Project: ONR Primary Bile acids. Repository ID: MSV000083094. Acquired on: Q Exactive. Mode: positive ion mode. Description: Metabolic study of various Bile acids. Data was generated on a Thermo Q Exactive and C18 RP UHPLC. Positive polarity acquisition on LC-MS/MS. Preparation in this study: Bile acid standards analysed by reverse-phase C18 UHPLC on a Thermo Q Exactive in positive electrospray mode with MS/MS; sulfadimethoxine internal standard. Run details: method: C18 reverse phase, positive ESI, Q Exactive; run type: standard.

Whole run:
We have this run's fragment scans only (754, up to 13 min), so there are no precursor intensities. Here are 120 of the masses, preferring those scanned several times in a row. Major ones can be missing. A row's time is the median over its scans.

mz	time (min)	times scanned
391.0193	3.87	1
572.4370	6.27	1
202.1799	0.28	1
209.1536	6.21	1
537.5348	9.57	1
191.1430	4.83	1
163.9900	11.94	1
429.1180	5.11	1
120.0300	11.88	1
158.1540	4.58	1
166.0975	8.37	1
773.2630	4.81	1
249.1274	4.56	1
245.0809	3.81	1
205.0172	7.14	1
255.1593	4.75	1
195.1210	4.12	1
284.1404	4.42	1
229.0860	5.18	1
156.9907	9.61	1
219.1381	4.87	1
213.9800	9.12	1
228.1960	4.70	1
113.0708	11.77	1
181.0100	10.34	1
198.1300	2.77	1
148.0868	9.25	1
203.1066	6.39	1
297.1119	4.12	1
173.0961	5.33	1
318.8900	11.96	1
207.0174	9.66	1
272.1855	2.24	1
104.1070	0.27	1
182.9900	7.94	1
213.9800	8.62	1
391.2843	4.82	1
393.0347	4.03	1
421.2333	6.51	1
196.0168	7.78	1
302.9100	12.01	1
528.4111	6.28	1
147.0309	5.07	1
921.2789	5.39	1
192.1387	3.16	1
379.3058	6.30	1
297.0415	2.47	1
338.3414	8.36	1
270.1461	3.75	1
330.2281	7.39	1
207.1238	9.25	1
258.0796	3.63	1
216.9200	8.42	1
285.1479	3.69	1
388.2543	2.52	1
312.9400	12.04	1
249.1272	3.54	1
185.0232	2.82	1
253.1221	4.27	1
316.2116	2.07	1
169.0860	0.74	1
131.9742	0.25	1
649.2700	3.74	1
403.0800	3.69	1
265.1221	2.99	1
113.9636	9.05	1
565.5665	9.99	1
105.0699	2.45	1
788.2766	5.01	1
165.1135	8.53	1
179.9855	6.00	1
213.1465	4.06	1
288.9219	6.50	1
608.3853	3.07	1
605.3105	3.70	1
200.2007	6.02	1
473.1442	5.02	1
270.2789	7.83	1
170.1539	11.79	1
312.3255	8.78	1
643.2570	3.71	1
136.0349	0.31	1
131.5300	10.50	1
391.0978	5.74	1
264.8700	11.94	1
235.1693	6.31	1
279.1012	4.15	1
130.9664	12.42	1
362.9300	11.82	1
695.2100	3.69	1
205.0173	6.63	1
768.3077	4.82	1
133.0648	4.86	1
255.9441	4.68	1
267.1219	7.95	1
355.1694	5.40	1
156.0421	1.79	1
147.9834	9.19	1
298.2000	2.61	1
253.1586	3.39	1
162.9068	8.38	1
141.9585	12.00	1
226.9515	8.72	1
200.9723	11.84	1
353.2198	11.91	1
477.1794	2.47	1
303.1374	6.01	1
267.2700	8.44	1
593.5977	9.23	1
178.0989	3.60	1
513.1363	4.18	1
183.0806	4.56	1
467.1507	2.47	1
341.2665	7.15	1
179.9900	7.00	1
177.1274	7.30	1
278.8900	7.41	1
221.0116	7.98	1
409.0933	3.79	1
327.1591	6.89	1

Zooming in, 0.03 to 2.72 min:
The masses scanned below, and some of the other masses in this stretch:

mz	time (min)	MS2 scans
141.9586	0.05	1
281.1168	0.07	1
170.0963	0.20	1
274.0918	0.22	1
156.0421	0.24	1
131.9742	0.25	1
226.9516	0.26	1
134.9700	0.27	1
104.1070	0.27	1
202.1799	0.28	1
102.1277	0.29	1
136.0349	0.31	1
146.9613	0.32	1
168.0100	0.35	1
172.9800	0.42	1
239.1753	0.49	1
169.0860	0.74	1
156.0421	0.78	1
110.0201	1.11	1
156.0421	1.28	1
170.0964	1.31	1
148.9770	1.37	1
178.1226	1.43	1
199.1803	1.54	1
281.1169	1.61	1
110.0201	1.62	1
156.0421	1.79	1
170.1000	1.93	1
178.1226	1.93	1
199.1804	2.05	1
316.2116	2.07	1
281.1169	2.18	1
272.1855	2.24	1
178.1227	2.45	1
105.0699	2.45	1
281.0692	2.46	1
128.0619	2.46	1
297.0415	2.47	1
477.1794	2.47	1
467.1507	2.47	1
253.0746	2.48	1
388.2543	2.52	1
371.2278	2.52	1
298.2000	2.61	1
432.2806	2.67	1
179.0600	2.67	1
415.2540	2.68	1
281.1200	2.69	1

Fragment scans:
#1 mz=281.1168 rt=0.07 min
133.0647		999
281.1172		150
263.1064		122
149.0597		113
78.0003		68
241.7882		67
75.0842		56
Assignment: Composition C18H17O3+; not identified further. Likely class: Furanoid lignans.
Peaks: 133.0647 = C9H9O+; 149.0597 = C9H9O2+; 263.1064 = C18H15O2+ (loss of H2O); 281.1172 = precursor

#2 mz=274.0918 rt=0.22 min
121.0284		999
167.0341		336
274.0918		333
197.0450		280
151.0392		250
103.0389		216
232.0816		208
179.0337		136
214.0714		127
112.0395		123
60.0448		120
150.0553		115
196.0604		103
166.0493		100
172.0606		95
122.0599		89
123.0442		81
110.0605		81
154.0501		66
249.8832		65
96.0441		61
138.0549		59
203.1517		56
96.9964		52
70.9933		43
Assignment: Composition C11H16NO7+; not identified further. Likely class: Organooxygen compounds.
Peaks: 60.0448 = C2H6NO+; 96.0441 = C5H6NO+; 103.0389 = C4H7O3+; 110.0605 = C6H8NO+; 112.0395 = C5H6NO2+; 121.0284 = C7H5O2+; 122.0599 = C7H8NO+; 123.0442 = C7H7O2+; 138.0549 = C7H8NO2+; 150.0553 = C8H8NO2+; 151.0392 = C8H7O3+; 154.0501 = C7H8NO3+; 166.0493 = C8H8NO3+; 167.0341 = C8H7O4+; 172.0606 = C7H10NO4+; 179.0337 = C9H7O4+; 196.0604 = C9H10NO4+ (loss of C2H6O3); 197.0450 = C9H9O5+ (loss of C2H7NO2); 214.0714 = C9H12NO5+ (loss of C2H4O2); 232.0816 = C9H14NO6+ (loss of C2H2O); 274.0918 = precursor

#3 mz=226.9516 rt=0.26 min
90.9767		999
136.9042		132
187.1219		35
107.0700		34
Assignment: Likely salt cluster ion.

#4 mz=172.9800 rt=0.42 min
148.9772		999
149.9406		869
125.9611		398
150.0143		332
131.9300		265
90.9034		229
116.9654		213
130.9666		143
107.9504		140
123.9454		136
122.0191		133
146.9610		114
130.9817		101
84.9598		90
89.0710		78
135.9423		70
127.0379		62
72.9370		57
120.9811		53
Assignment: Likely inorganic or metal-containing ion.

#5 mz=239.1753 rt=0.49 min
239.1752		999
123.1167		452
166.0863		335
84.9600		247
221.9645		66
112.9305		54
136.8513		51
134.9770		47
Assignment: Likely formula C13H22N2O2 ([M+H]+, ion C13H23N2O2+).
Possible structures for C13H22N2O2 [M+H]+ (probability): 24% 1-(2,2,6,6-tetramethylpiperidin-4-yl)pyrrolidine-2,5-dione, CC1(C)CC(N2C(=O)CCC2=O)CC(C)(C)N1; 16% 1-(2,2,6,6-tetramethylpiperidin-4-yl)pyrrolidine-2,4-dione, CC1(C)CC(N2CC(=O)CC2=O)CC(C)(C)N1; 6% 3-(2,2,6,6-tetramethylpiperidin-4-yl)pyrrolidine-2,5-dione, CC1(C)CC(C2CC(=O)NC2=O)CC(C)(C)N1; 54% something else
Peaks: 123.1167 = C9H15+; 166.0863 = C9H12NO2+ (loss of C4H11N); 239.1752 = precursor

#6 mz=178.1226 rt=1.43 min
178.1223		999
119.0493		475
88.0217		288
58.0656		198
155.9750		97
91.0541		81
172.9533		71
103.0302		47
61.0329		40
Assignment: Composition C11H16NO+; not identified further.
Possible structures for C11H16NO [M]+ (probability): 23% trimethyl(phenacyl)azanium, C[N+](C)(C)CC(=O)c1ccccc1; 18% (3-formylphenyl)methyl-trimethylazanium, C[N+](C)(C)Cc1cccc(C=O)c1; 17% (2-formylphenyl)methyl-trimethylazanium, C[N+](C)(C)Cc1ccccc1C=O; 4% (4-formylphenyl)methyl-trimethylazanium, C[N+](C)(C)Cc1ccc(C=O)cc1; 38% something else
Peaks: 58.0656 = C3H8N+; 91.0541 = C7H7+ (loss of C4H9NO); 119.0493 = C8H7O+ (loss of C3H9N); 178.1223 = precursor

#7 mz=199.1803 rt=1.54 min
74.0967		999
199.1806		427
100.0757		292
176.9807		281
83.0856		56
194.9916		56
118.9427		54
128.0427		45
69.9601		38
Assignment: Likely formula C11H22N2O ([M+H]+, ion C11H23N2O+). Likely class: Organic carbonic acids and derivatives.
Possible structures for C11H22N2O [M+H]+ (probability): 21% 3-cyclohexyl-1,1-diethylurea, CCN(CC)C(=O)NC1CCCCC1; 79% something else
Peaks: 74.0967 = C4H12N+; 83.0856 = C6H11+; 100.0757 = C5H10NO+ (loss of C6H13N); 199.1806 = precursor

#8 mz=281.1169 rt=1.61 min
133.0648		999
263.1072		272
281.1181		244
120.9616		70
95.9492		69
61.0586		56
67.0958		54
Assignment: Composition C18H17O3+; not identified further.
Peaks: 133.0648 = C9H9O+; 263.1072 = C18H15O2+ (loss of H2O); 281.1181 = precursor

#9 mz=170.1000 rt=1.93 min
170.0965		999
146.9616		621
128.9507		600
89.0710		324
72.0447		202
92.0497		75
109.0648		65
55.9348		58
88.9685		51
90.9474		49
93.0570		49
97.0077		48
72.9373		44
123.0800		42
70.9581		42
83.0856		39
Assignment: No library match. Formula: undetermined. By mass alone: 89.0710 C3H9N2O+, 83.0856 C6H11+.

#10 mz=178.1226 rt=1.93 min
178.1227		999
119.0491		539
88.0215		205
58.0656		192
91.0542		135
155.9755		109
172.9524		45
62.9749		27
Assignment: Composition C11H16NO+; not identified further.
Possible structures for C11H16NO [M]+ (probability): 34% (3-formylphenyl)methyl-trimethylazanium, C[N+](C)(C)Cc1cccc(C=O)c1; 27% (2-formylphenyl)methyl-trimethylazanium, C[N+](C)(C)Cc1ccccc1C=O; 16% trimethyl(phenacyl)azanium, C[N+](C)(C)CC(=O)c1ccccc1; 4% (4-formylphenyl)methyl-trimethylazanium, C[N+](C)(C)Cc1ccc(C=O)cc1; 19% something else
Peaks: 58.0656 = C3H8N+; 91.0542 = C7H7+ (loss of C4H9NO); 119.0491 = C8H7O+ (loss of C3H9N); 178.1227 = precursor

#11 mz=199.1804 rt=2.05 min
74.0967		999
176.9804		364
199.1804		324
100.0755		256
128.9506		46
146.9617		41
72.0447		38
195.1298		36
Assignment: Likely formula C11H22N2O ([M+H]+, ion C11H23N2O+). Likely class: Organic carbonic acids and derivatives.
Possible structures for C11H22N2O [M+H]+ (probability): 21% 3-cyclohexyl-1,1-diethylurea, CCN(CC)C(=O)NC1CCCCC1; 79% something else
Peaks: 74.0967 = C4H12N+; 100.0755 = C5H10NO+ (loss of C6H13N); 199.1804 = precursor

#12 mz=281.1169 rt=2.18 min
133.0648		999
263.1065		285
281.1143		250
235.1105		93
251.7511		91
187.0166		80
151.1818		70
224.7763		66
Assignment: Composition C18H17O3+; not identified further.
Peaks: 133.0648 = C9H9O+; 263.1065 = C18H15O2+ (loss of H2O); 281.1143 = precursor

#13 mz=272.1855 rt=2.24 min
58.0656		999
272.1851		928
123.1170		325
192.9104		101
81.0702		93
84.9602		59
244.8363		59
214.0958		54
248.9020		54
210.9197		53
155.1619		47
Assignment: Likely formula C14H25NO4 ([M+H]+, ion C14H26NO4+).
Peaks: 58.0656 = C3H8N+; 81.0702 = C6H9+; 123.1170 = C9H15+; 272.1851 = precursor

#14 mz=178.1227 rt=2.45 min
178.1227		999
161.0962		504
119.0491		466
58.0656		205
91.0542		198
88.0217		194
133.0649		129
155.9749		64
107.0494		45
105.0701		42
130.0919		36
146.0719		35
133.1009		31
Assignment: Likely formula C11H15NO ([M+H]+, ion C11H16NO+).
Possible structures for C11H15NO [M+H]+ (probability): 8% 1-(3-methyl-2,3-dihydro-1-benzofuran-2-yl)ethanamine, CC(N)C1Oc2ccccc2C1C; 3% 1-(2,3-dihydro-1-benzofuran-3-yl)propan-1-amine, CCC(N)C1COc2ccccc21; 89% something else
Peaks: 58.0656 = C3H8N+; 91.0542 = C7H7+ (loss of C4H9NO); 105.0701 = C8H9+ (loss of C3H7NO); 107.0494 = C7H7O+ (loss of C4H9N); 119.0491 = C8H7O+ (loss of C3H9N); 133.0649 = C9H9O+ (loss of C2H7N); 133.1009 = C10H13+ (loss of CH3NO); 161.0962 = C11H13O+ (loss of NH3); 178.1227 = precursor

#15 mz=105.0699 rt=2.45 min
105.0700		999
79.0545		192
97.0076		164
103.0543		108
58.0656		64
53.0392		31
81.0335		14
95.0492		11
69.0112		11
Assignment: Composition C8H9+; not identified further.

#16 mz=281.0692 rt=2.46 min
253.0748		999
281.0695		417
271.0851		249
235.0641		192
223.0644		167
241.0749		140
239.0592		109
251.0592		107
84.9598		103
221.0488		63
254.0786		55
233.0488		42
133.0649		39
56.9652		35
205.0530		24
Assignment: Likely metal adduct ion.

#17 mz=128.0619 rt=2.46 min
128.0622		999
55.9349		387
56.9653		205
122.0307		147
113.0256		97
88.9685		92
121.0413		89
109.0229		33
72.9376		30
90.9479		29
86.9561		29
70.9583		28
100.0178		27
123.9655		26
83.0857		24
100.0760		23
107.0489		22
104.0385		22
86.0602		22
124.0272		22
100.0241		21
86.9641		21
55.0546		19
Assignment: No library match. Formula: undetermined.

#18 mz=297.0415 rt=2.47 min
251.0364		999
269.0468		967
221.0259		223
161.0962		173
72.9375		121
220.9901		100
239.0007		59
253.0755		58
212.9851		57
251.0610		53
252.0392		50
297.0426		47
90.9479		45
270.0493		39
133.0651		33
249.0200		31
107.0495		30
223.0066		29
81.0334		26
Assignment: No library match. Candidate ion formulas, none certain: C13H13O6S+ 0.54. If right, neutral C13H12O6S, [M+H]+. Under C13H13O6S+: assigned product ions: 269.0468 C12H13O5S+, 251.0364 C12H11O4S+, 239.0007 C10H7O5S+, 221.0259 C11H9O3S+, 212.9851 C8H5O5S+, 161.0962 C11H13O+. Losses from the precursor: CO to 269.0468, CH2O2 to 251.0364.

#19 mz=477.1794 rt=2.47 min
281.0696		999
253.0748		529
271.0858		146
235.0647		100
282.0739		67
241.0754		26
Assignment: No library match. Candidate ion formulas, none certain: C22H29N4O6S+ 0.12.

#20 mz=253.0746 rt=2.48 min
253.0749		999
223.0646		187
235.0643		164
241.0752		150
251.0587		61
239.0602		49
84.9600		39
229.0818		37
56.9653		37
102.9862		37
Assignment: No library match. Candidate ion formulas, none certain: C10H13N4O2S+ 0.12. Losses from the precursor: H2O to 235.0643, CH2O to 223.0646.

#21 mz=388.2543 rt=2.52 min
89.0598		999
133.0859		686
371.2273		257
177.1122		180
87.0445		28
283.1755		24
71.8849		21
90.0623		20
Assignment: [M+NH4]+ of C16H34O9: Octaethylene glycol, OCCOCCOCCOCCOCCOCCOCCOCCO. Likely class: Organooxygen compounds.
Possible structures for C16H34O9 [M+NH4]+ (probability): 91% Octaethylene glycol, OCCOCCOCCOCCOCCOCCOCCOCCO; 9% something else
Peaks: 89.0598 = C4H9O2+ (*CCOCCO); 133.0859 = C6H13O3+ (*CCOCCOCCO); 177.1122 = C8H17O4+ (*CCOCCOCCOCCO); 371.2273 = C16H35O9+ (loss of NH3)

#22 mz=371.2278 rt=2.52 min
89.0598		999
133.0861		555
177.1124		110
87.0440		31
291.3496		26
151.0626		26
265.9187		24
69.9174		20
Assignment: Comes out with scan 21, and together they fit one molecule, C16H34O9, as [M+NH4]+ there and [M+H]+ here. [M+H]+ of C16H34O9: Octaethylene glycol, OCCOCCOCCOCCOCCOCCOCCOCCO. Likely class: Organooxygen compounds.
Possible structures for C16H34O9 [M+H]+ (probability): 92% Octaethylene glycol, OCCOCCOCCOCCOCCOCCOCCOCCO; 8% something else
Peaks: 89.0598 = C4H9O2+ (*CCOCCO); 133.0861 = C6H13O3+ (*CCOCCOCCO); 177.1124 = C8H17O4+ (*CCOCCOCCOCCO)

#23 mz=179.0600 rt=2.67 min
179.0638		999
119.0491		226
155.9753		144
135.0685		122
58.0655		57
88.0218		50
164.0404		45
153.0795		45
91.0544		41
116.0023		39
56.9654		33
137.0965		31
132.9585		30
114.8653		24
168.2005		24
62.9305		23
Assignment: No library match. Formula: undetermined. By mass alone: 58.0655 C3H8N+.

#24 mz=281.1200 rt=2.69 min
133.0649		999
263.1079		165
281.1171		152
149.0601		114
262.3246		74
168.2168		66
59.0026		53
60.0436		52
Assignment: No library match. Candidate ion formulas, none certain: C15H21O3S+ 0.26.

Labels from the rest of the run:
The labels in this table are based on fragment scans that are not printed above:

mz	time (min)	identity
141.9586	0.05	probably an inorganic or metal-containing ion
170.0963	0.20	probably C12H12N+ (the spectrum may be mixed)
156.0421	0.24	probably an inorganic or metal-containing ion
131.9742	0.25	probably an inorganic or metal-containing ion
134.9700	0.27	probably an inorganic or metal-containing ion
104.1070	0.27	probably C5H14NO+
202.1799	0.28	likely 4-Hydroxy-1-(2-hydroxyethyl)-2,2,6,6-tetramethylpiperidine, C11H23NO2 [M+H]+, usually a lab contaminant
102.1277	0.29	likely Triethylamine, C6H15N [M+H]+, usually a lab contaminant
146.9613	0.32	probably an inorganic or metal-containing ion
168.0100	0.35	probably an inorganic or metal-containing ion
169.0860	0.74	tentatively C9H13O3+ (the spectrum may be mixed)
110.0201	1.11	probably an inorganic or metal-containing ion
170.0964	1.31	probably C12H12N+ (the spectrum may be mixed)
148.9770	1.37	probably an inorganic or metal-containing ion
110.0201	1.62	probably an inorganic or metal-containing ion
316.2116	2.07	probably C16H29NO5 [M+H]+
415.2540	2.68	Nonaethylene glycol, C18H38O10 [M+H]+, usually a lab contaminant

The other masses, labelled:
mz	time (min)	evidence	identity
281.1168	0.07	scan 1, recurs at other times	C18H17O3+ (perhaps background, or a peak's tail)
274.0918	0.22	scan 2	C11H16NO7+
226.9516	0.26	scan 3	probably a salt cluster ion
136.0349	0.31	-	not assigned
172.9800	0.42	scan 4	probably an inorganic or metal-containing ion
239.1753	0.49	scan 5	probably C13H22N2O2 [M+H]+
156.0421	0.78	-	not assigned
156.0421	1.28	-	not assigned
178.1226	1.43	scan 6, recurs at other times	C11H16NO+ (perhaps background, or a peak's tail)
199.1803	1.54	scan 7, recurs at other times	probably C11H22N2O [M+H]+ (perhaps background, or a peak's tail)
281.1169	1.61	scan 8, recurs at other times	C18H17O3+ (perhaps background, or a peak's tail)
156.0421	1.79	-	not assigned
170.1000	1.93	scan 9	not assigned
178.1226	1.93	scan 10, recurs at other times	C11H16NO+ (perhaps background, or a peak's tail)
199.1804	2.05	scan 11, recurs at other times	probably C11H22N2O [M+H]+ (perhaps background, or a peak's tail)
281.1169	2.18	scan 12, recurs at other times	C18H17O3+ (perhaps background, or a peak's tail)
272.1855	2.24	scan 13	probably C14H25NO4 [M+H]+
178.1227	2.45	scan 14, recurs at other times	probably C11H15NO [M+H]+ (perhaps background, or a peak's tail)
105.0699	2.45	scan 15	probably C8H9+
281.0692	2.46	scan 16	probably a metal adduct ion
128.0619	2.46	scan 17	not assigned
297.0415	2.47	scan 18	not assigned
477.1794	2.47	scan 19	not assigned
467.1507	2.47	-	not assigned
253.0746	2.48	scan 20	not assigned
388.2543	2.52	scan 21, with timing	probably [M+NH4]+ of the molecule that gives 371.2278 (Octaethylene glycol), usually a lab contaminant
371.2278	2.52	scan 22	Octaethylene glycol, C16H34O9 [M+H]+, usually a lab contaminant
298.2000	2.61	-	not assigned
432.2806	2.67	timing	probably [M+NH4]+ of the molecule that gives 415.2540 (Nonaethylene glycol), usually a lab contaminant
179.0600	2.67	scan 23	not assigned
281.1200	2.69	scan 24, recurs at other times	not assigned (perhaps background, or a peak's tail)

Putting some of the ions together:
- At 2.52 min, 2 masses probably come from one molecule, Octaethylene glycol (C16H34O9), usually a lab contaminant: 371.2278 [M+H]+ and 388.2543 [M+NH4]+.
- At 2.68 min, 2 masses probably come from one molecule, Nonaethylene glycol (C18H38O10), usually a lab contaminant: 415.2540 [M+H]+ and 432.2806 [M+NH4]+.